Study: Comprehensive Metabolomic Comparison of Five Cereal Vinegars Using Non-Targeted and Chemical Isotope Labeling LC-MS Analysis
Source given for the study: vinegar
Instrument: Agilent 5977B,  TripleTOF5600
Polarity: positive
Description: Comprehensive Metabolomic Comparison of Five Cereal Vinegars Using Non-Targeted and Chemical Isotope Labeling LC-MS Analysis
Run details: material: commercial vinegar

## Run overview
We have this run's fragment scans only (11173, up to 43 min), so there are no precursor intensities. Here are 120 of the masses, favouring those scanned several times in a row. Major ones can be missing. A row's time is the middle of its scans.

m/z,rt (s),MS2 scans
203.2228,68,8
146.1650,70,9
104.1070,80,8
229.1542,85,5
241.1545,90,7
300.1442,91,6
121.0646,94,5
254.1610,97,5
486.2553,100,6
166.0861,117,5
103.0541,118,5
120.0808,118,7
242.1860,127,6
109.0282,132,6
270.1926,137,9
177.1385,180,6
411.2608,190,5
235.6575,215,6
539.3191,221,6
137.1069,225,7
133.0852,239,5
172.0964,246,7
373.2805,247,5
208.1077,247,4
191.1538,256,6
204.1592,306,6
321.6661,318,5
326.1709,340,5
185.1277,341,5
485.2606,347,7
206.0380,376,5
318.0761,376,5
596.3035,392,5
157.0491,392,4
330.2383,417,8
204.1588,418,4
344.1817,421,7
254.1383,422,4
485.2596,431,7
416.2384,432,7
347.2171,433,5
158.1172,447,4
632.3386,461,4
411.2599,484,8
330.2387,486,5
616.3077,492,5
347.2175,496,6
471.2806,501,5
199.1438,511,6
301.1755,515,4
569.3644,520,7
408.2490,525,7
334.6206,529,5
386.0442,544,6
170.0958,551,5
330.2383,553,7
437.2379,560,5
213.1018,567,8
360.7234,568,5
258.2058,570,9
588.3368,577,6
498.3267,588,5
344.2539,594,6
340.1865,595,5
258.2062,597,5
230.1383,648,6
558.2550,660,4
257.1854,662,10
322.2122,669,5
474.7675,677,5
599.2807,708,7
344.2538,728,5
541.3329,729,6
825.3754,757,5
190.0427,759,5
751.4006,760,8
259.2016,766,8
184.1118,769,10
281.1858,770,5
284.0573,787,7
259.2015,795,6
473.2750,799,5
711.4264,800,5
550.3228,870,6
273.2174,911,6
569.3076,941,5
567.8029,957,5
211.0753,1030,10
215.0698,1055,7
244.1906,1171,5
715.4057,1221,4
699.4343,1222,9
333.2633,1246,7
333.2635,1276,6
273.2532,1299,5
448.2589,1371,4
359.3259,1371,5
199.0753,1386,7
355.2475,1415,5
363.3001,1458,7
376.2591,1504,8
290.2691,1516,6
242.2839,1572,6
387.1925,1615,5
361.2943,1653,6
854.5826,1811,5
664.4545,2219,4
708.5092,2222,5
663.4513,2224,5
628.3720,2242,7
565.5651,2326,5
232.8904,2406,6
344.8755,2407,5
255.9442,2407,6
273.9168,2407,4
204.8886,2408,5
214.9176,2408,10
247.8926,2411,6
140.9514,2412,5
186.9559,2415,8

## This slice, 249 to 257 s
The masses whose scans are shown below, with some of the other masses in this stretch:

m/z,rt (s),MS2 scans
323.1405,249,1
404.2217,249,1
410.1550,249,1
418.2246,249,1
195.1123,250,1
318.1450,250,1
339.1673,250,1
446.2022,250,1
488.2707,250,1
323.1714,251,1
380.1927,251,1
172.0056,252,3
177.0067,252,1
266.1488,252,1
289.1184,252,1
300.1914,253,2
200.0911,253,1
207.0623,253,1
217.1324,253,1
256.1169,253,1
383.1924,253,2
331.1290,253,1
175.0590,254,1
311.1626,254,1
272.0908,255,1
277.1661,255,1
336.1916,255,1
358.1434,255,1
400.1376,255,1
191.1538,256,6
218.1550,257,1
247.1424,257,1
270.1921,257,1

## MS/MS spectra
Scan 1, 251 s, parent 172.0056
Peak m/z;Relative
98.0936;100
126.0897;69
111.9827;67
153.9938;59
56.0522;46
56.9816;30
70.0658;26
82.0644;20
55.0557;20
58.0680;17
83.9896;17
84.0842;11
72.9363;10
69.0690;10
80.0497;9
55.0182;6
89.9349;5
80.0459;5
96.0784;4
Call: The ion is C6H6NO3S+. Some main peaks are unassigned, so the spectrum may be mixed.

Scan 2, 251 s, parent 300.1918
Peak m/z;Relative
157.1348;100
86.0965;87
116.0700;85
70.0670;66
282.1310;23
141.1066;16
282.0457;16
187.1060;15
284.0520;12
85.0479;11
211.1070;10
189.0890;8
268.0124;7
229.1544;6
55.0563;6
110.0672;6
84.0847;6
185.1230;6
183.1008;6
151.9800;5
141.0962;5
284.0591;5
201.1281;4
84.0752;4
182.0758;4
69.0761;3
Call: Likely formula C14H25N3O4 ([M+H]+, ion C14H26N3O4+). Confidence 0.92. Class: Carboxylic acids and derivatives. This scan alone may not settle the call.
Possible structures for C14H25N3O4 [M+H]+ (probability):
- Ala-Ile-Pro, CCC(C)C(NC(=O)C(C)N)C(=O)N1CCCC1C(=O)O 19%
- Ala-Leu-Pro, CC(C)CC(NC(=O)C(C)N)C(=O)N1CCCC1C(=O)O 6%
- something else 75%
Peak formulas, by exact mass:
- m/z 86.0965 C5H12N+
- m/z 116.0700 C5H10NO2+
- m/z 157.1348 C8H17N2O+
- m/z 183.1008 C10H15O3+
- m/z 211.1070 C10H15N2O3+ (C4H11NO lost)
- m/z 229.1544 C11H21N2O3+ (C3H5NO lost)

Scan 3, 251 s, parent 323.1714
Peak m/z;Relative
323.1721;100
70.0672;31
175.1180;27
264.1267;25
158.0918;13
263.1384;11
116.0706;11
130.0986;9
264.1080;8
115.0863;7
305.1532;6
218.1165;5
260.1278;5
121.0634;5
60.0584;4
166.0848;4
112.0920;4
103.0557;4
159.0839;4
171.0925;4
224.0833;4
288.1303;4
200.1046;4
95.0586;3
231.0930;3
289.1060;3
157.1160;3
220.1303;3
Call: Low-mass fragments fit 116.0706 C5H10NO2+, 115.0863 C5H11N2O+.

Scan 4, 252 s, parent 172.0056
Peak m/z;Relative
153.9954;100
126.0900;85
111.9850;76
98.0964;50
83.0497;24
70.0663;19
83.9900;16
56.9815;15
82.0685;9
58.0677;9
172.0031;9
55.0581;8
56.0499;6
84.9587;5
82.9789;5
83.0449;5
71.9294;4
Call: Tentatively 2-acetyl-1,3-thiazole-4-carboxylic acid, CC(=O)c1nc(C(=O)O)cs1 or a related isomer (C6H5NO3S, [M+H]+). Some main peaks are unassigned, so the spectrum may be mixed.

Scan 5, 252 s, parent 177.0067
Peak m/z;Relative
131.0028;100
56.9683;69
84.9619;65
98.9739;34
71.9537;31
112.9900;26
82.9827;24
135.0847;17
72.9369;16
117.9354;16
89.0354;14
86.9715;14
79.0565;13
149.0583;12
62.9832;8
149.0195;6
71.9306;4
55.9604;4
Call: Reads as inorganic or metal-containing ion. Confidence 0.80.

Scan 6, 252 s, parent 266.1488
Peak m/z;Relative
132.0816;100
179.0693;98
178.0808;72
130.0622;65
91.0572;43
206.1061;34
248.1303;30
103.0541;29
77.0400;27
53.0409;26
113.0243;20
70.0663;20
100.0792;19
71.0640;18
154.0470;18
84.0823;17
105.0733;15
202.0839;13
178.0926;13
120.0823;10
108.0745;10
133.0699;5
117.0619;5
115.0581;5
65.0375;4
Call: Low-mass fragments fit 132.0816 C9H10N+, 113.0243 C5H5O3+, 103.0541 C8H7+, 70.0663 C4H8N+. Often a marker: 70.0663 (proline immonium); isomers are possible.

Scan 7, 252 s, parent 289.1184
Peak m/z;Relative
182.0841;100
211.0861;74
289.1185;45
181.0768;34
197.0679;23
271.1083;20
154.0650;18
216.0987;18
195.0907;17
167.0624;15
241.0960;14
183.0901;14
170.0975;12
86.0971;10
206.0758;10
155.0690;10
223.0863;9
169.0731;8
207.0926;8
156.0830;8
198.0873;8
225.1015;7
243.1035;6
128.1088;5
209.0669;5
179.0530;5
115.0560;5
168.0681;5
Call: Likely formula C15H16N2O4 ([M+H]+, ion C15H17N2O4+). Confidence 0.95.
Possible structures for C15H16N2O4 [M+H]+ (probability):
- OCC(O)C(O)C(O)c1nccc2c1[nH]c1ccccc12 (in silico) 15%
- something else 85%
Peak formulas, by exact mass:
- m/z 86.0971 C5H12N+
- m/z 154.0650 C11H8N+
- m/z 170.0975 C12H12N+
- m/z 181.0768 C12H9N2+
- m/z 182.0841 C12H10N2+•
- m/z 195.0907 C13H11N2+ (C2H6O4 lost)
- m/z 197.0679 C9H11NO4+•
- m/z 207.0926 C14H11N2+
- m/z 211.0861 C13H11N2O+ (C2H6O3 lost)
- m/z 223.0863 C14H11N2O+
- m/z 225.1015 C14H13N2O+ (CH2O2 + H2O lost)
- m/z 241.0960 C14H13N2O2+ (CH4O2 lost)
- m/z 271.1083 C15H15N2O3+ (H2O lost)
- m/z 289.1185 C15H17N2O4+ (precursor)

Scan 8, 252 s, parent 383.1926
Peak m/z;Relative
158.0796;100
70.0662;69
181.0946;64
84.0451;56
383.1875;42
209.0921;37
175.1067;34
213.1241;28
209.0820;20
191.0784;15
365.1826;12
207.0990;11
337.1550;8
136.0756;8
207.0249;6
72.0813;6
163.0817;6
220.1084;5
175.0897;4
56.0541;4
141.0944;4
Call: Likely formula C17H26N4O6 ([M+H]+, ion C17H27N4O6+). Confidence 0.74.
Peak formulas, by exact mass:
- m/z 70.0662 C4H8N+
- m/z 72.0813 C4H10N+
- m/z 84.0451 C4H6NO+
- m/z 136.0756 C8H10NO+
- m/z 163.0817 C4H11N4O3+
- m/z 175.1067 C7H15N2O3+
- m/z 191.0784 C5H11N4O4+
- m/z 207.0990 C7H15N2O5+
- m/z 209.0921 C10H13N2O3+
- m/z 213.1241 C10H17N2O3+
- m/z 220.1084 C11H14N3O2+
- m/z 365.1826 C17H25N4O5+ (H2O lost)

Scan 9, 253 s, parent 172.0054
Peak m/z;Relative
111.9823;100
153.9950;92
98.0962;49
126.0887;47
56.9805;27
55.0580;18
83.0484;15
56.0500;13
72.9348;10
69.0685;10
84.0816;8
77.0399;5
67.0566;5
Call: The ion is C6H6NO3S+. Some main peaks are unassigned, so the spectrum may be mixed.

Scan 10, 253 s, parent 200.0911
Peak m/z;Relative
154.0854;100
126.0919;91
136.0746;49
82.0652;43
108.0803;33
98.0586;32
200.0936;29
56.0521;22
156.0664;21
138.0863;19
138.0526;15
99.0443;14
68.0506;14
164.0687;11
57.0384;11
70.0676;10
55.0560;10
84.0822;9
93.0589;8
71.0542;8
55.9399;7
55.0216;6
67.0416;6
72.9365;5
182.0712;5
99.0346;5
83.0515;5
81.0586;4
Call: The ion is C9H14NO4+. May be an in-source fragment. Confidence 0.99.
Peak formulas, by exact mass:
- m/z 68.0506 C4H6N+
- m/z 82.0652 C5H8N+
- m/z 99.0443 C5H7O2+
- m/z 108.0803 C7H10N+ (C2H4O4 lost)
- m/z 126.0919 C7H12NO+ (C2H2O3 lost)
- m/z 154.0854 C8H12NO2+ (CH2O2 lost)
- m/z 156.0664 C7H10NO3+ (C2H4O lost)
- m/z 200.0936 C9H14NO4+ (precursor)

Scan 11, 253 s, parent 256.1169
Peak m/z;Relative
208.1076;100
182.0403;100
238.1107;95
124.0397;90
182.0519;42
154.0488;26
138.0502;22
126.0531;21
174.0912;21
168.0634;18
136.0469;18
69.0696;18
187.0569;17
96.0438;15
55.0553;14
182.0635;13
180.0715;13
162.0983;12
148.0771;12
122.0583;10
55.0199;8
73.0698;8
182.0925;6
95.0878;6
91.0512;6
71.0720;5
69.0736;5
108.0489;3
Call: Ion formula probably C12H18NO5+.

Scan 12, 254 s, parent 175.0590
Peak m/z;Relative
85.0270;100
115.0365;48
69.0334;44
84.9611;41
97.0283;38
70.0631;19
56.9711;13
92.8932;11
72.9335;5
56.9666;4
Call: Ion formula probably C7H11O5+. The call may need more than this one scan.

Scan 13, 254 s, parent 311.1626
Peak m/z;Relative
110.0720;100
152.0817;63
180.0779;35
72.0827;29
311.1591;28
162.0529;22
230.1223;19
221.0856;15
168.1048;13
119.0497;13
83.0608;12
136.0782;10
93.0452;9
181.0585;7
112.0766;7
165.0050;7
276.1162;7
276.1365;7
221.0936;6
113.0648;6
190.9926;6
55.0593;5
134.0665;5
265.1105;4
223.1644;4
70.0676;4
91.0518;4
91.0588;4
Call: Low-mass fragments fit 112.0766 C6H10NO+, 83.0608 C4H7N2+.

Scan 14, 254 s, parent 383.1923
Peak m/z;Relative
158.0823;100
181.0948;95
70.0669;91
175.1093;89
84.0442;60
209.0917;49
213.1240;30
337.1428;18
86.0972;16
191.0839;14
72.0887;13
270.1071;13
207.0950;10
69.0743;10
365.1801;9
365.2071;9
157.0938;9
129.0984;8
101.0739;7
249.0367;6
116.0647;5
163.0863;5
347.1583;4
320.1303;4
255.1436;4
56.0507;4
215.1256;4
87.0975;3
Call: Likely formula C17H26N4O6 ([M+H]+, ion C17H27N4O6+). Confidence 0.75.
Peak formulas, by exact mass:
- m/z 84.0442 C4H6NO+
- m/z 86.0972 C5H12N+
- m/z 158.0823 C7H12NO3+
- m/z 163.0863 C9H11N2O+
- m/z 175.1093 C10H13N3+•
- m/z 209.0917 C10H13N2O3+
- m/z 213.1240 C10H17N2O3+
- m/z 270.1071 C11H16N3O5+
- m/z 365.1801 C17H25N4O5+ (H2O lost)

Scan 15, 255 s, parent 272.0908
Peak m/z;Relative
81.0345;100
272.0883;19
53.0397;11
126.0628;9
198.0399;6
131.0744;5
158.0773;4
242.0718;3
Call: The ion is C15H14NO4+. This ion alone may not settle the call. Confidence 0.96.
Peak formulas, by exact mass:
- m/z 53.0397 C4H5+
- m/z 81.0345 C5H5O+

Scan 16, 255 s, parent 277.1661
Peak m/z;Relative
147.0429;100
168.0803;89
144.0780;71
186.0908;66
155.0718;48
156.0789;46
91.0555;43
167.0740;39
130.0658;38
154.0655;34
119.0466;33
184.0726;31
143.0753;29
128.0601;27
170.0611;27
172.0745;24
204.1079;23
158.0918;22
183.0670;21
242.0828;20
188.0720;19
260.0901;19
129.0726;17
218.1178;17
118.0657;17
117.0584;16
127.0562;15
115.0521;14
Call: Ranked ion formulas (unconfirmed): C14H21N4O2+, score 0.16. Low-mass fragments fit 130.0658 C9H8N+, 118.0657 C8H8N+. Often a marker: 130.0658 (indole methylene); isomers are possible.

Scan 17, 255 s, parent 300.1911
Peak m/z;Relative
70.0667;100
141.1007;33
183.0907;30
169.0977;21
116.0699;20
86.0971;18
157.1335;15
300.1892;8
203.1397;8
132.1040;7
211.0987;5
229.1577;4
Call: Likely formula C14H25N3O4 ([M+H]+, ion C14H26N3O4+). Some main peaks are unassigned, so the spectrum may be mixed.

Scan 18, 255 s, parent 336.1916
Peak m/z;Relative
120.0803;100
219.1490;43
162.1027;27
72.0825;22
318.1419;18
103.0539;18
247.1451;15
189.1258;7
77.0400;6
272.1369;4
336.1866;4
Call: Likely formula C17H25N3O4 ([M+H]+, ion C17H26N3O4+). Confidence 0.94.
Possible structures for C17H25N3O4 [M+H]+ (probability):
- Phe-Val-Ala, CC(NC(=O)C(NC(=O)C(N)Cc1ccccc1)C(C)C)C(=O)O 45%
- Phe-Ala-Val, CC(NC(=O)C(N)Cc1ccccc1)C(=O)NC(C(=O)O)C(C)C 8%
- something else 47%
Peak formulas, by exact mass:
- m/z 103.0539 C8H7+
- m/z 120.0803 C8H10N+
- m/z 162.1027 C9H12N3+
- m/z 219.1490 C13H19N2O+
- m/z 247.1451 C14H19N2O2+ (C3H7NO2 lost)

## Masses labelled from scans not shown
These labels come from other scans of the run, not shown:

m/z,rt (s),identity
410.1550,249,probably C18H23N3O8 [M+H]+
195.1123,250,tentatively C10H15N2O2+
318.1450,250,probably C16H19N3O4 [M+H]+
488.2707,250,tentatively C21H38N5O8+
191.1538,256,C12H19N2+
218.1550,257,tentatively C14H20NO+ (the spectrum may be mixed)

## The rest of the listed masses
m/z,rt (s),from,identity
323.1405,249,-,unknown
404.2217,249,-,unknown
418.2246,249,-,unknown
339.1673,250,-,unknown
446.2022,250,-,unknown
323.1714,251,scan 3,unknown
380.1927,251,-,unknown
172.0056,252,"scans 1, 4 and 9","tentatively 2-acetyl-1,3-thiazole-4-carboxylic acid or an isomer, C6H5NO3S [M+H]+ (the spectrum may be mixed)"
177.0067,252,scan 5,probably an inorganic or metal-containing ion
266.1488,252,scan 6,unknown
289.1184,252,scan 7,probably C15H16N2O4 [M+H]+
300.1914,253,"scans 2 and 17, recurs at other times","probably C14H25N3O4 [M+H]+ (perhaps background, or a peak's tail)"
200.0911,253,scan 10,C9H14NO4+
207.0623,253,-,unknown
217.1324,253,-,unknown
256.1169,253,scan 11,tentatively C12H18NO5+
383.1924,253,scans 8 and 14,probably C17H26N4O6 [M+H]+
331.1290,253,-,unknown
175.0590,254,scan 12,tentatively C7H11O5+
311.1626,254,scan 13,unknown
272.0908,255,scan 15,probably C15H14NO4+
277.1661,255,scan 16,unknown
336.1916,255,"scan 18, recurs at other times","probably C17H25N3O4 [M+H]+ (perhaps background, or a peak's tail)"
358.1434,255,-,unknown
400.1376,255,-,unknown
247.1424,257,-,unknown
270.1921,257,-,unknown